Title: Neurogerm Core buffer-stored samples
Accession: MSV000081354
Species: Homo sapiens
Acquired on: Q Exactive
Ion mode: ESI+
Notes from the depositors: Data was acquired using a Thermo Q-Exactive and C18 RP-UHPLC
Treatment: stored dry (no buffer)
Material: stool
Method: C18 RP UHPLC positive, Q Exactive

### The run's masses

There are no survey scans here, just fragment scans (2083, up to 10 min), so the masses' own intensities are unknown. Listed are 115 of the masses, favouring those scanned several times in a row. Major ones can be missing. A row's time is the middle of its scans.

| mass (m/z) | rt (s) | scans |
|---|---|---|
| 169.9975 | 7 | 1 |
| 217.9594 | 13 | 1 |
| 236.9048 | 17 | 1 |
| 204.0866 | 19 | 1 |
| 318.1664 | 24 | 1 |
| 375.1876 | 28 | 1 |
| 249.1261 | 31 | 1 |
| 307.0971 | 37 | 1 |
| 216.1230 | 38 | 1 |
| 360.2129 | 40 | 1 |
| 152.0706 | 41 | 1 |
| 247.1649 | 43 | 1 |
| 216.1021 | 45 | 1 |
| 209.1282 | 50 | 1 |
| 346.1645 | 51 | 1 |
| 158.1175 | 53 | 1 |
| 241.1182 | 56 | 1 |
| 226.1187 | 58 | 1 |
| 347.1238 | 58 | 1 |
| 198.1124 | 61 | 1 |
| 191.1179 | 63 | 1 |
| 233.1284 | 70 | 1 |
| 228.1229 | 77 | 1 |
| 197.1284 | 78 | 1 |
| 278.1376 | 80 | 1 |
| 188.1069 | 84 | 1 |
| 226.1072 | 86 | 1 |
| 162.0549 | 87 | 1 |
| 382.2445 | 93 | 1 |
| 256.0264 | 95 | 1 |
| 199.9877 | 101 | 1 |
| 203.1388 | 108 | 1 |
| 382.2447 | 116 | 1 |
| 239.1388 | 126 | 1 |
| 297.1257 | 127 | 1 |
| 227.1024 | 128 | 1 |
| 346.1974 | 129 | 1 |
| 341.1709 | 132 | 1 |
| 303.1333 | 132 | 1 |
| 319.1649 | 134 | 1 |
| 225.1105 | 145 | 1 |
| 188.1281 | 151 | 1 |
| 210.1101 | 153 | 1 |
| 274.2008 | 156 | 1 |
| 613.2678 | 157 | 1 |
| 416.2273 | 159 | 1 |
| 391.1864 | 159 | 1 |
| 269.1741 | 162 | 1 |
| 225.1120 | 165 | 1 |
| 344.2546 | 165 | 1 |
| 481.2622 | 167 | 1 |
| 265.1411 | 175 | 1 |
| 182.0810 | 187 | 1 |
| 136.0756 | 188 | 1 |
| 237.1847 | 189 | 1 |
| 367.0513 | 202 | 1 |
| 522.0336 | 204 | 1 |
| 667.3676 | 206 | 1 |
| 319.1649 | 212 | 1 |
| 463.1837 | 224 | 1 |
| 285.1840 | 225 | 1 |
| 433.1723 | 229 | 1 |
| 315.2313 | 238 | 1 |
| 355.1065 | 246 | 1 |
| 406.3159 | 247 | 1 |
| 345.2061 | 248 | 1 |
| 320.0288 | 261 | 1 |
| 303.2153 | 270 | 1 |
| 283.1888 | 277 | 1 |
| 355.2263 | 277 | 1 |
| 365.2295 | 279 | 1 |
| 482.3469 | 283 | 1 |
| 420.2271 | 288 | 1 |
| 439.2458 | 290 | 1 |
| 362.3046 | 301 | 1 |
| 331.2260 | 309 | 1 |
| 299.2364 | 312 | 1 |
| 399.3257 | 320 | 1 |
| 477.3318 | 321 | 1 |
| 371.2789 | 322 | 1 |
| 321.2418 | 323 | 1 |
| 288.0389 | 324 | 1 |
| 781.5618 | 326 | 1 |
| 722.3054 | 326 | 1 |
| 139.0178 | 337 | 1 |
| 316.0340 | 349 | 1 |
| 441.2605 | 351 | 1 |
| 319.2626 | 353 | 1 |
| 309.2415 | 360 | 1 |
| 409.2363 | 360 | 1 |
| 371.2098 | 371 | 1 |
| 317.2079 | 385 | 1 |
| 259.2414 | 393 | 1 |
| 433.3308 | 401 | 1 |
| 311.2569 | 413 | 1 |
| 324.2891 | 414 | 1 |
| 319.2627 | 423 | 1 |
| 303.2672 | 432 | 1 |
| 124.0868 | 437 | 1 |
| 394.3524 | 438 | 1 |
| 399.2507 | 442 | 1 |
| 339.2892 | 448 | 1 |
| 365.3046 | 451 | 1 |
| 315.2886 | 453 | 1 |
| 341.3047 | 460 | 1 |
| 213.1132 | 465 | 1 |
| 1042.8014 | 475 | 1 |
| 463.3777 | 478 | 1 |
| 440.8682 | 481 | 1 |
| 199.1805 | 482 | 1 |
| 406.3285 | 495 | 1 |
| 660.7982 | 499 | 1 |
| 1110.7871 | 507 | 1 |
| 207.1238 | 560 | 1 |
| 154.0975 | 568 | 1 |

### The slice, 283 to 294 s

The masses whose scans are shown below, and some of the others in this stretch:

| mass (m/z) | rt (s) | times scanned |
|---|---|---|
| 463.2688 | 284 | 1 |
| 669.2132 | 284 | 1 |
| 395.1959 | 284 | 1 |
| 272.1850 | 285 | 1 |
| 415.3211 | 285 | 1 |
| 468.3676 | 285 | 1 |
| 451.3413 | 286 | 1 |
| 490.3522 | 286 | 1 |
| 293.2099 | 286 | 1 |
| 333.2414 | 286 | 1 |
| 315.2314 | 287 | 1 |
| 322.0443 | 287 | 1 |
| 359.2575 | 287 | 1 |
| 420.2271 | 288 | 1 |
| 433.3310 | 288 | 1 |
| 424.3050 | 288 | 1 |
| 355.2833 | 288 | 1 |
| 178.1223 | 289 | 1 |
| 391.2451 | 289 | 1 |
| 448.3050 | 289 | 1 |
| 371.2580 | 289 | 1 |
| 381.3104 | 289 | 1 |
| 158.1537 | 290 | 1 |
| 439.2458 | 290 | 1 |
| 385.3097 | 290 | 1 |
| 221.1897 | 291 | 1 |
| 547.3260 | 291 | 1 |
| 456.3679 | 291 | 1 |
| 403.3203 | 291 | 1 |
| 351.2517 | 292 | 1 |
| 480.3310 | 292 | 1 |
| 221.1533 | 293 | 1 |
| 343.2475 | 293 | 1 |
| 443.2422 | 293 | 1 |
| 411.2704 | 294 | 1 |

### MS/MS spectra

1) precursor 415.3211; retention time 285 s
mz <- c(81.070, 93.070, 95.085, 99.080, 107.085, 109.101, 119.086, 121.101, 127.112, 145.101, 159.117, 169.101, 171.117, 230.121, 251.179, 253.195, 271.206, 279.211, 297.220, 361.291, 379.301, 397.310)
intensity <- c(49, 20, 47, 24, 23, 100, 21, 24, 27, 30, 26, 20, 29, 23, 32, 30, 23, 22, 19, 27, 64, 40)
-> Ion formula C27H43O3+; adduct and structure open. Estimated probability 1.00. Likely class: Steroids and steroid derivatives.
Peak assignments:
m/z 81.070 C6H9+
m/z 93.070 C7H9+
m/z 95.085 C7H11+
m/z 99.080 C6H11O+
m/z 107.085 C8H11+
m/z 109.101 C8H13+
m/z 119.086 C9H11+
m/z 121.101 C9H13+
m/z 127.112 C8H15O+
m/z 145.101 C11H13+
m/z 159.117 C12H15+
m/z 169.101 C13H13+
m/z 171.117 C13H15+
m/z 253.195 C19H25+
m/z 271.206 C19H27O+
m/z 297.220 C21H29O+
m/z 361.291 C27H37+ loss of 3 H2O
m/z 397.310 C27H41O2+ loss of H2O

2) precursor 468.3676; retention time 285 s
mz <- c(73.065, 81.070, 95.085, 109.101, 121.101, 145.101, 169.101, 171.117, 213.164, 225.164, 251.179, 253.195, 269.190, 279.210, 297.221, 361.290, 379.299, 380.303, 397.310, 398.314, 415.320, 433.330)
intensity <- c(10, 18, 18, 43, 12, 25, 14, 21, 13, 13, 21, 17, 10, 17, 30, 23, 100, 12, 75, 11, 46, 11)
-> Likely formula C27H46O5 ([M+NH4]+, ion C27H50NO5+). Estimated probability 0.95. Likely class: Steroids and steroid derivatives.
Peak assignments:
m/z 73.065 C4H9O+
m/z 81.070 C6H9+
m/z 95.085 C7H11+
m/z 109.101 C8H13+
m/z 121.101 C9H13+
m/z 145.101 C11H13+
m/z 169.101 C13H13+
m/z 171.117 C13H15+
m/z 213.164 C16H21+
m/z 225.164 C17H21+
m/z 251.179 C19H23+
m/z 253.195 C19H25+
m/z 379.299 C27H39O+
m/z 397.310 C27H41O2+
m/z 415.320 C27H43O3+ loss of 2 H2O + NH3
m/z 433.330 C27H45O4+ loss of H2O + NH3

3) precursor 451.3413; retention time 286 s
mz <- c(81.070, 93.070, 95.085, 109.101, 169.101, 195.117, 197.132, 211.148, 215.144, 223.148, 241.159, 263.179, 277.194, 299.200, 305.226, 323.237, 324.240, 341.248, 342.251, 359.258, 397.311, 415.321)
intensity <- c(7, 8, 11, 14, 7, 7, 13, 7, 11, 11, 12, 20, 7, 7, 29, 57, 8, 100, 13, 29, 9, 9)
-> Likely formula C27H46O5 ([M+H]+, ion C27H47O5+). Some main peaks are unassigned, so the spectrum may be mixed.

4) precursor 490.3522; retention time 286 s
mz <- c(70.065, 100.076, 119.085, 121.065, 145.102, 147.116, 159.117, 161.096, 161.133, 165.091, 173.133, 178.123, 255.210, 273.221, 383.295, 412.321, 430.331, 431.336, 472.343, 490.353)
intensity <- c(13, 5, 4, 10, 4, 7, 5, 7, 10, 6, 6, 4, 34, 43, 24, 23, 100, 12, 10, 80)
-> Ion formula C29H48NO5+; adduct and structure open. Estimated probability 1.00. Likely class: Steroids and steroid derivatives.
Peak assignments:
m/z 70.065 C4H8N+
m/z 100.076 C5H10NO+
m/z 119.085 C9H11+
m/z 121.065 C8H9O+
m/z 145.102 C11H13+
m/z 147.116 C11H15+
m/z 159.117 C12H15+
m/z 161.096 C11H13O+
m/z 161.133 C12H17+
m/z 165.091 C10H13O2+
m/z 173.133 C13H17+
m/z 178.123 C11H16NO+
m/z 255.210 C19H27+
m/z 273.221 C19H29O+
m/z 383.295 C26H39O2+
m/z 412.321 C27H42NO2+ loss of C2H6O3
m/z 430.331 C27H44NO3+ loss of C2H4O2
m/z 472.343 C29H46NO4+ loss of H2O
m/z 490.353 C29H48NO5+ (precursor)

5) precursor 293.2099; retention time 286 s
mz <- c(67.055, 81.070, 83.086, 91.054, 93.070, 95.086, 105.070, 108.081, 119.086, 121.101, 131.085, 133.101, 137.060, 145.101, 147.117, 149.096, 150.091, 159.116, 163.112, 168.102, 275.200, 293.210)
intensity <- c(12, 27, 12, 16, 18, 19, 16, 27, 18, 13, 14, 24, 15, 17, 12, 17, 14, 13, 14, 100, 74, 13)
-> Ion formula C18H29O3+; adduct and structure open. Estimated probability 1.00. Likely class: Fatty Acyls.
Peak assignments:
m/z 67.055 C5H7+
m/z 81.070 C6H9+
m/z 83.086 C6H11+
m/z 91.054 C7H7+
m/z 93.070 C7H9+
m/z 95.086 C7H11+
m/z 105.070 C8H9+
m/z 119.086 C9H11+
m/z 121.101 C9H13+
m/z 131.085 C10H11+
m/z 133.101 C10H13+
m/z 137.060 C8H9O2+
m/z 145.101 C11H13+
m/z 147.117 C11H15+
m/z 149.096 C10H13O+
m/z 159.116 C12H15+
m/z 163.112 C11H15O+
m/z 275.200 C18H27O2+ loss of H2O
m/z 293.210 C18H29O3+ (precursor)

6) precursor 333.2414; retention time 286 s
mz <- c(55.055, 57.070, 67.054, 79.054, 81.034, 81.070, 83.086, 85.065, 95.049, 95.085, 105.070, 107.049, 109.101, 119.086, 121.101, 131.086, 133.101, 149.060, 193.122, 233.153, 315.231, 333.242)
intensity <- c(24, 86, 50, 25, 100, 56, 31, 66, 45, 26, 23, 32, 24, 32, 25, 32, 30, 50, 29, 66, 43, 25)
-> Ion formula C21H33O3+; adduct and structure open. Estimated probability 0.98.
Peak assignments:
m/z 55.055 C4H7+
m/z 57.070 C4H9+
m/z 67.054 C5H7+
m/z 79.054 C6H7+
m/z 81.034 C5H5O+
m/z 81.070 C6H9+
m/z 83.086 C6H11+
m/z 85.065 C5H9O+
m/z 95.049 C6H7O+
m/z 95.085 C7H11+
m/z 105.070 C8H9+
m/z 107.049 C7H7O+
m/z 109.101 C8H13+
m/z 119.086 C9H11+
m/z 121.101 C9H13+
m/z 131.086 C10H11+
m/z 133.101 C10H13+
m/z 149.060 C9H9O2+
m/z 193.122 C12H17O2+
m/z 233.153 C15H21O2+
m/z 315.231 C21H31O2+ loss of H2O
m/z 333.242 C21H33O3+ (precursor)

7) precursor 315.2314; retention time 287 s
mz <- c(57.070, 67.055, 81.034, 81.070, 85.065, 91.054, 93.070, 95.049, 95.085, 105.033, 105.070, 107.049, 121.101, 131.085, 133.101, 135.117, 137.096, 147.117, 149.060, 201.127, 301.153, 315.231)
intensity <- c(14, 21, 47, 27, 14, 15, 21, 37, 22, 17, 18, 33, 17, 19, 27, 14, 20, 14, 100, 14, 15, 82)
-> Ion formula C21H31O2+; adduct and structure open. Estimated probability 1.00.
Peak assignments:
m/z 57.070 C4H9+
m/z 67.055 C5H7+
m/z 81.034 C5H5O+
m/z 81.070 C6H9+
m/z 85.065 C5H9O+
m/z 91.054 C7H7+
m/z 93.070 C7H9+
m/z 95.049 C6H7O+
m/z 95.085 C7H11+
m/z 105.033 C7H5O+
m/z 105.070 C8H9+
m/z 107.049 C7H7O+
m/z 121.101 C9H13+
m/z 131.085 C10H11+
m/z 133.101 C10H13+
m/z 135.117 C10H15+
m/z 137.096 C9H13O+
m/z 147.117 C11H15+
m/z 149.060 C9H9O2+
m/z 201.127 C14H17O+
m/z 315.231 C21H31O2+ (precursor)

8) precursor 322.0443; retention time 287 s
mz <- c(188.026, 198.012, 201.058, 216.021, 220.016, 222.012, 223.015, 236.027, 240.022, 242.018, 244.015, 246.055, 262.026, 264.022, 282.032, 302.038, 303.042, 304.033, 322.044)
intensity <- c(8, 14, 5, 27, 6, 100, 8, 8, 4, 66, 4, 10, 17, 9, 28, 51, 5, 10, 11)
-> Ion formula probably C16H11ClF2NO2+. Estimated probability 0.62.
Peak assignments:
m/z 188.026 C11H7ClN+
m/z 198.012 C9H6ClFNO+
m/z 216.021 C12H7ClNO+
m/z 220.016 C11H7ClNO2+
m/z 222.012 C11H6ClFNO+
m/z 244.015 C13H7ClNO2+ loss of C3H4F2
m/z 264.022 C13H8ClFNO2+ loss of C3H3F
m/z 302.038 C16H10ClFNO2+ loss of HF
m/z 304.033 C16H9ClF2NO+ loss of H2O
m/z 322.044 C16H11ClF2NO2+ (precursor)

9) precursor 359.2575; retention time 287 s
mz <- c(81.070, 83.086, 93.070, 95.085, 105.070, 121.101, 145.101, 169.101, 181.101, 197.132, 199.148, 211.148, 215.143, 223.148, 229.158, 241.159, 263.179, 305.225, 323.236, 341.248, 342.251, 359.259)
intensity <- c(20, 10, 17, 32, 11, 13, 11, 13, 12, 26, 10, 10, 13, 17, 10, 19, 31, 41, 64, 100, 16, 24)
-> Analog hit: a known compound | CC(CCC(=O)O)C1CCC2C3CC(=O)C4CC(O)CCC4(C)C3CCC12C | [M+H-H2O]+ | delta -14.0157 | -CH2. Ion formula C23H35O3+. Treat the relationship as a lead only.
Peak assignments:
m/z 81.070 C6H9+
m/z 93.070 C7H9+
m/z 95.085 C7H11+
m/z 105.070 C8H9+
m/z 121.101 C9H13+
m/z 145.101 C11H13+
m/z 169.101 C13H13+
m/z 197.132 C15H17+
m/z 199.148 C15H19+
m/z 211.148 C16H19+
m/z 215.143 C15H19O+
m/z 229.158 C16H21O+
m/z 241.159 C17H21O+
m/z 305.225 C23H29+ loss of 3 H2O
m/z 323.236 C23H31O+ loss of 2 H2O
m/z 341.248 C23H33O2+ loss of H2O
m/z 359.259 C23H35O3+ (precursor)

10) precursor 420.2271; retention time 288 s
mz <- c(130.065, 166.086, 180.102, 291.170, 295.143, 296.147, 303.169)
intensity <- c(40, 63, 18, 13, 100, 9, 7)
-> Ion formula probably C25H30N3O3+. Estimated probability 0.61.
Peak assignments:
m/z 130.065 C9H8N+
m/z 166.086 C9H12NO2+
m/z 180.102 C10H14NO2+
m/z 291.170 C16H23N2O3+
m/z 295.143 C18H19N2O2+
m/z 303.169 C17H23N2O3+

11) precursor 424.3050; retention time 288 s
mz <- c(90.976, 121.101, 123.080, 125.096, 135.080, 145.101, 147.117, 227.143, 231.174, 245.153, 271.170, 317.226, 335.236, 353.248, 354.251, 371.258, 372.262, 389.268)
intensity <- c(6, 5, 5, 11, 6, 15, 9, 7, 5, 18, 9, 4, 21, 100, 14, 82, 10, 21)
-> Likely CC(CCC(=O)O)C1CCC2C3C(=O)C(O)C4CC(O)CCC4(C)C3CCC12C or a close isomer (C24H38O5, [M+NH4]+). Estimated probability 0.71. Likely class: Steroids and steroid derivatives.
Ranked candidates for C24H38O5 [M+NH4]+:
CC(CCC(=O)O)C1CCC2C3C(=O)C(O)C4CC(O)CCC4(C)C3CCC12C: 11%
something else: 89%
Peak assignments:
m/z 121.101 C9H13+
m/z 123.080 C8H11O+
m/z 125.096 C8H13O+
m/z 135.080 C9H11O+
m/z 145.101 C11H13+
m/z 147.117 C11H15+
m/z 227.143 C16H19O+
m/z 231.174 C16H23O+
m/z 335.236 C24H31O+
m/z 353.248 C24H33O2+
m/z 371.258 C24H35O3+ loss of 2 H2O + NH3
m/z 389.268 C24H37O4+ loss of H2O + NH3

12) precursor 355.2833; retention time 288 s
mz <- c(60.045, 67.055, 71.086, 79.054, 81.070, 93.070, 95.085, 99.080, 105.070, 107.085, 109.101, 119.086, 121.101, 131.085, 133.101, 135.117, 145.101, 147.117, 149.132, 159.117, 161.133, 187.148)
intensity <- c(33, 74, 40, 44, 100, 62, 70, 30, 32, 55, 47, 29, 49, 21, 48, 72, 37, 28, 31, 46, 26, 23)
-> Likely formula C21H38O4 ([M+H]+, ion C21H39O4+). Estimated probability 0.82.
Peak assignments:
m/z 67.055 C5H7+
m/z 71.086 C5H11+
m/z 79.054 C6H7+
m/z 81.070 C6H9+
m/z 93.070 C7H9+
m/z 95.085 C7H11+
m/z 99.080 C6H11O+
m/z 105.070 C8H9+
m/z 107.085 C8H11+
m/z 109.101 C8H13+
m/z 119.086 C9H11+
m/z 121.101 C9H13+
m/z 131.085 C10H11+
m/z 133.101 C10H13+
m/z 135.117 C10H15+
m/z 145.101 C11H13+
m/z 147.117 C11H15+
m/z 149.132 C11H17+
m/z 159.117 C12H15+
m/z 161.133 C12H17+
m/z 187.148 C14H19+

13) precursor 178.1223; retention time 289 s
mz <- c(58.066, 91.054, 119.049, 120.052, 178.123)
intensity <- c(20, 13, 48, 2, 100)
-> Ion formula C11H16NO+; adduct and structure open. Estimated probability 1.00. Likely class: Benzene and substituted derivatives.
Peak assignments:
m/z 58.066 C3H8N+
m/z 91.054 C7H7+ loss of C4H9NO
m/z 119.049 C8H7O+ loss of C3H9N
m/z 178.123 C11H16NO+ (precursor)

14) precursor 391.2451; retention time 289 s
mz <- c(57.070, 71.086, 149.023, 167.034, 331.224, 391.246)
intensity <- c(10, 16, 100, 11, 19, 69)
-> Likely formula C21H36O5 ([M+Na]+, ion C21H36NaO5+). Estimated probability 0.92.
Ranked candidates for C21H36O5 [M+Na]+:
1,2r-diacetoxy-4r-hydroxy-n-heptadeca-16-yne, C#CCCCCCCCCCCCC(O)CC(COC(C)=O)OC(C)=O: 10%
[(2R,4R)-2-acetyloxy-1-hydroxyheptadec-16-yn-4-yl] acetate, C#CCCCCCCCCCCCC(CC(CO)OC(C)=O)OC(C)=O: 10%
1,4r-diacetoxy-2r-hydroxy-n-heptadec-16-yne, C#CCCCCCCCCCCCC(CC(O)COC(C)=O)OC(C)=O: 4%
something else: 76%
Peak assignments:
m/z 57.070 C4H9+
m/z 71.086 C5H11+
m/z 149.023 C8H5O3+
m/z 167.034 C8H7O4+
m/z 331.224 C19H32NaO3+ loss of C2H4O2
m/z 391.246 C21H36NaO5+ (precursor)

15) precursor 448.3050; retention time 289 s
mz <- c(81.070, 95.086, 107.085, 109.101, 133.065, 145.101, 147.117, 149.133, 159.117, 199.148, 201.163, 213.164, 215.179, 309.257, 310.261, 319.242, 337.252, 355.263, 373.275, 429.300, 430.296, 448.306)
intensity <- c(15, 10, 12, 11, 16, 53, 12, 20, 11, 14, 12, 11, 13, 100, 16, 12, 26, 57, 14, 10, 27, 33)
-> Ion formula C26H42NO5+; adduct and structure open. Estimated probability 1.00. Likely class: Steroids and steroid derivatives.
Peak assignments:
m/z 81.070 C6H9+
m/z 95.086 C7H11+
m/z 107.085 C8H11+
m/z 109.101 C8H13+
m/z 133.065 C9H9O+
m/z 145.101 C11H13+
m/z 147.117 C11H15+
m/z 149.133 C11H17+
m/z 159.117 C12H15+
m/z 199.148 C15H19+
m/z 201.163 C15H21+
m/z 213.164 C16H21+
m/z 215.179 C16H23+
m/z 309.257 C23H33+
m/z 319.242 C24H31+
m/z 337.252 C24H33O+
m/z 355.263 C24H35O2+ loss of C2H7NO3
m/z 373.275 C24H37O3+ loss of C2H5NO2
m/z 430.296 C26H40NO4+ loss of H2O
m/z 448.306 C26H42NO5+ (precursor)

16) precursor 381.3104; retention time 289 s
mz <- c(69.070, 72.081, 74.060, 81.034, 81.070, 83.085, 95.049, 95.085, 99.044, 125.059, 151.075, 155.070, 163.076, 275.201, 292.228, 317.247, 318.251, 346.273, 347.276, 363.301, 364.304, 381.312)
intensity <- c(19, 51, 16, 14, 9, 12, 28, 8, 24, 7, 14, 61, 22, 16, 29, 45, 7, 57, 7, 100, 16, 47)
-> Likely formula C22H40N2O3 ([M+H]+, ion C22H41N2O3+). Estimated probability 0.77.
Peak assignments:
m/z 69.070 C5H9+
m/z 72.081 C4H10N+
m/z 74.060 C3H8NO+
m/z 81.034 C5H5O+
m/z 81.070 C6H9+
m/z 83.085 C6H11+
m/z 95.049 C6H7O+
m/z 95.085 C7H11+
m/z 99.044 C5H7O2+
m/z 125.059 C7H9O2+
m/z 151.075 C9H11O2+
m/z 155.070 C8H11O3+
m/z 163.076 C10H11O2+
m/z 292.228 C18H30NO2+ loss of C4H11NO
m/z 317.247 C21H33O2+
m/z 346.273 C22H36NO2+ loss of H2O + NH3
m/z 363.301 C22H39N2O2+ loss of H2O
m/z 381.312 C22H41N2O3+ (precursor)

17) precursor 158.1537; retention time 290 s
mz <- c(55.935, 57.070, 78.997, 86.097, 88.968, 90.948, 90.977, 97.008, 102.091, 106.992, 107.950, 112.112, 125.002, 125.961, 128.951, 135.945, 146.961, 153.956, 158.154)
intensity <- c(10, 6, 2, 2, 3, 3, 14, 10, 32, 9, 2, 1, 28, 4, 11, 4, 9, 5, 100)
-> Likely formula C9H19NO ([M+H]+, ion C9H20NO+).

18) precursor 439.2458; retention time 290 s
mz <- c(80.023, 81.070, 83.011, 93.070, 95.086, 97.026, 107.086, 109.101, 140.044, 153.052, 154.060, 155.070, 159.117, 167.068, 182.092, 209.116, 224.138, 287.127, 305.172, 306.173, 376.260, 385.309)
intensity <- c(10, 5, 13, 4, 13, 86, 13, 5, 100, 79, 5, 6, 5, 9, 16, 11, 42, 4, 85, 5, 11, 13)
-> Small ions: 155.070 C8H11O3+, 107.086 C8H11+, 95.086 C7H11+. No formula scored well. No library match.

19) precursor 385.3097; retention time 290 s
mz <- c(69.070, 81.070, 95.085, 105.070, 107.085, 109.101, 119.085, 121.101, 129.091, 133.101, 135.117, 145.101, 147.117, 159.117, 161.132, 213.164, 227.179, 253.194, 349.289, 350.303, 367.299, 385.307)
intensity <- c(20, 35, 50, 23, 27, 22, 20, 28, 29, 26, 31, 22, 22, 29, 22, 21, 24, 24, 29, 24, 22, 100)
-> Mass differences fit H2O to 367.299, 2 H2O to 349.289. Small ions: 161.132 C12H17+, 159.117 C12H15+, 147.117 C11H15+, 145.101 C11H13+, 135.117 C10H15+, 133.101 C10H13+, 121.101 C9H13+, 119.085 C9H11+, 109.101 C8H13+, 107.085 C8H11+, 105.070 C8H9+, 95.085 C7H11+, 81.070 C6H9+, 69.070 C5H9+. No formula scored well. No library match.

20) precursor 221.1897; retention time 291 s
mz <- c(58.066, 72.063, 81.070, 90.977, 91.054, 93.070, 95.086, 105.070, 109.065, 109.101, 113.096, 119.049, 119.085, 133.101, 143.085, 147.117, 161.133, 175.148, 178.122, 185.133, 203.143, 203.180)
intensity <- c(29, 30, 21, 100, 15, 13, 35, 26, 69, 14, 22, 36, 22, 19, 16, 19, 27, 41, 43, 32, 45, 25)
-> Ion formula C15H25O+; adduct and structure open. Estimated probability 1.00. Likely class: Prenol lipids.
Ranked candidates for C15H24O [M+H]+:
b-Caryophyllene oxide, C=C1CCC2OC2(C)CCC2C1CC2(C)C: 9%
C=C1CCC(C(C)C)=CC2C1CCC2(C)O: 6%
something else: 85%
Peak assignments:
m/z 81.070 C6H9+
m/z 91.054 C7H7+
m/z 93.070 C7H9+
m/z 95.086 C7H11+
m/z 105.070 C8H9+
m/z 109.065 C7H9O+
m/z 109.101 C8H13+
m/z 113.096 C7H13O+
m/z 119.085 C9H11+
m/z 133.101 C10H13+ loss of C5H12O
m/z 147.117 C11H15+ loss of C4H10O
m/z 161.133 C12H17+ loss of C3H8O
m/z 175.148 C13H19+ loss of C2H6O
m/z 203.180 C15H23+ loss of H2O

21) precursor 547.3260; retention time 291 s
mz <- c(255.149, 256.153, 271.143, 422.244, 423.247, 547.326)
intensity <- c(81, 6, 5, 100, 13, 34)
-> Likely formula C32H42N4O4 ([M+H]+, ion C32H43N4O4+). Estimated probability 0.80. Likely class: Tetrapyrroles and derivatives.
Peak assignments:
m/z 255.149 C16H19N2O+
m/z 271.143 C16H19N2O2+
m/z 422.244 C25H32N3O3+
m/z 547.326 C32H43N4O4+ (precursor)

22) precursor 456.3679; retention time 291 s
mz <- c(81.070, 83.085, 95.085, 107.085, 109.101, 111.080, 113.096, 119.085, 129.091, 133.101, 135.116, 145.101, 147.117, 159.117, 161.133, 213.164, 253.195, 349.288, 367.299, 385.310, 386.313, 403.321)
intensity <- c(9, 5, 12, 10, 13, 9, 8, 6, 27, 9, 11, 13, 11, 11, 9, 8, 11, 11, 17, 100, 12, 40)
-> Tentatively CC(O)C(O)CCC(C)C1CCC2C3C(O)CC4CC(O)CCC4(C)C3CC(O)C12C or a related isomer (C26H46O5, [M+NH4]+). Estimated probability 0.52. Likely class: Steroids and steroid derivatives.
Ranked candidates for C26H46O5 [M+NH4]+:
CC(O)C(O)CCC(C)C1CCC2C3C(O)CC4CC(O)CCC4(C)C3CC(O)C12C: 22%
CC(CCC(O)CCO)C1CCC2C3C(O)CC4CC(O)CCC4(C)C3CC(O)C12C: 13%
something else: 65%
Peak assignments:
m/z 81.070 C6H9+
m/z 83.085 C6H11+
m/z 95.085 C7H11+
m/z 107.085 C8H11+
m/z 109.101 C8H13+
m/z 111.080 C7H11O+
m/z 113.096 C7H13O+
m/z 119.085 C9H11+
m/z 129.091 C7H13O2+
m/z 133.101 C10H13+
m/z 135.116 C10H15+
m/z 145.101 C11H13+
m/z 147.117 C11H15+
m/z 159.117 C12H15+
m/z 161.133 C12H17+
m/z 213.164 C16H21+
m/z 367.299 C26H39O+
m/z 385.310 C26H41O2+
m/z 403.321 C26H43O3+ loss of 2 H2O + NH3

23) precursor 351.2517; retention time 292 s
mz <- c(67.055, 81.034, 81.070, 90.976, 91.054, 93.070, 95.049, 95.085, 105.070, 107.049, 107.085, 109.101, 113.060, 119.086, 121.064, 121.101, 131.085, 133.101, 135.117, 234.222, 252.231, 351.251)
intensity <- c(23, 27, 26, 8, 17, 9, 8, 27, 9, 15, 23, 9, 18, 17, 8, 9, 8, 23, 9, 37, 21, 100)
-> Small ions: 135.117 C10H15+, 133.101 C10H13+, 131.085 C10H11+, 121.101 C9H13+, 119.086 C9H11+, 113.060 C6H9O2+, 109.101 C8H13+, 107.085 C8H11+, 105.070 C8H9+, 95.085 C7H11+, 93.070 C7H9+, 91.054 C7H7+, 81.070 C6H9+, 81.034 C5H5O+, 67.055 C5H7+. Often a marker: 91.054 (benzyl or tropylium); isomers are possible. No formula scored well. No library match.

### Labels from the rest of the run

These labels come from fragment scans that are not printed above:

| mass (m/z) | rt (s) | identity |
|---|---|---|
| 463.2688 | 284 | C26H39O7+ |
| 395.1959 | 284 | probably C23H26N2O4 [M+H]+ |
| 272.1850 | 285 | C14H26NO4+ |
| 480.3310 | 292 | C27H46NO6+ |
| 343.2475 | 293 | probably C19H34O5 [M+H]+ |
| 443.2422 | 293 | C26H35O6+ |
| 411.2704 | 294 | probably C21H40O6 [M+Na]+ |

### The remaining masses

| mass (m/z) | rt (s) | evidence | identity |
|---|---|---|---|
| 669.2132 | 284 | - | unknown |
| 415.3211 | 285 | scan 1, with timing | probably [M+H-2H2O]+ of the molecule that gives 451.3413 (C27H46O5) |
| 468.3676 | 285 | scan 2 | probably C27H46O5 [M+NH4]+ |
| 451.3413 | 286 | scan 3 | probably C27H46O5 [M+H]+ (the spectrum may be mixed) |
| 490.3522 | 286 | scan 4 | C29H48NO5+ |
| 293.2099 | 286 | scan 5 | C18H29O3+ |
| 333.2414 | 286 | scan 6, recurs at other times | C21H33O3+ (perhaps background, or a peak's tail) |
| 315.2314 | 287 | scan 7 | C21H31O2+ |
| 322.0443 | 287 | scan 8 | tentatively C16H11ClF2NO2+ |
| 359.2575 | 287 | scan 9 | C23H35O3+ |
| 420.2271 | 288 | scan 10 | tentatively C25H30N3O3+ |
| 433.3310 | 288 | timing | probably [M+H-H2O]+ of the molecule that gives 468.3676 (C27H46O5) |
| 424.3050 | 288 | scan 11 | likely CC(CCC(=O)O)C1CCC2C3C(=O)C(O)C4CC(O)CCC4(C)C3CCC12C or an isomer, C24H38O5 [M+NH4]+ |
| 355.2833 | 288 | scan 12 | probably C21H38O4 [M+H]+ |
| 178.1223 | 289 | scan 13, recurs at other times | C11H16NO+ (perhaps background, or a peak's tail) |
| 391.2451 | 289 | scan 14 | probably C21H36O5 [M+Na]+ |
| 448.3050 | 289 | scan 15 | C26H42NO5+ |
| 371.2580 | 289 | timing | probably [M+H-2H2O]+ of the molecule that gives 424.3050 (C24H38O5) |
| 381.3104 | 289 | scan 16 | probably C22H40N2O3 [M+H]+ |
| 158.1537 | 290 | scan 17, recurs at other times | probably C9H19NO [M+H]+ (perhaps background, or a peak's tail) |
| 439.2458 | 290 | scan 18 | unknown |
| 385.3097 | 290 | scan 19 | unknown |
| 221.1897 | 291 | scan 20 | C15H25O+ |
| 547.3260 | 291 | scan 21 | probably C32H42N4O4 [M+H]+ |
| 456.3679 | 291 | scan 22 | tentatively CC(O)C(O)CCC(C)C1CCC2C3C(O)CC4CC(O)CCC4(C)C3CC(O)C12C or an isomer, C26H46O5 [M+NH4]+ |
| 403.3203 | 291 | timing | probably [M+H-2H2O]+ of the molecule that gives 456.3679 (C26H46O5) |
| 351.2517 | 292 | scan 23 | unknown |
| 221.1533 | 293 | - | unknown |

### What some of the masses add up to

- At 285 s, 2 masses probably come from one molecule, C27H46O5: 468.3676 [M+NH4]+ and 433.3310 [M+H-H2O]+.
- At 286 s, 2 masses probably come from one molecule, C27H46O5: 451.3413 [M+H]+ and 415.3211 [M+H-2H2O]+.
- At 288 s, 2 masses probably come from one molecule, likely CC(CCC(=O)O)C1CCC2C3C(=O)C(O)C4CC(O)CCC4(C)C3CCC12C or an isomer (C24H38O5): 424.3050 [M+NH4]+ and 371.2580 [M+H-2H2O]+.
- At 291 s, 2 masses probably come from one molecule, tentatively CC(O)C(O)CCC(C)C1CCC2C3C(O)CC4CC(O)CCC4(C)C3CC(O)C12C or an isomer (C26H46O5): 456.3679 [M+NH4]+ and 403.3203 [M+H-2H2O]+.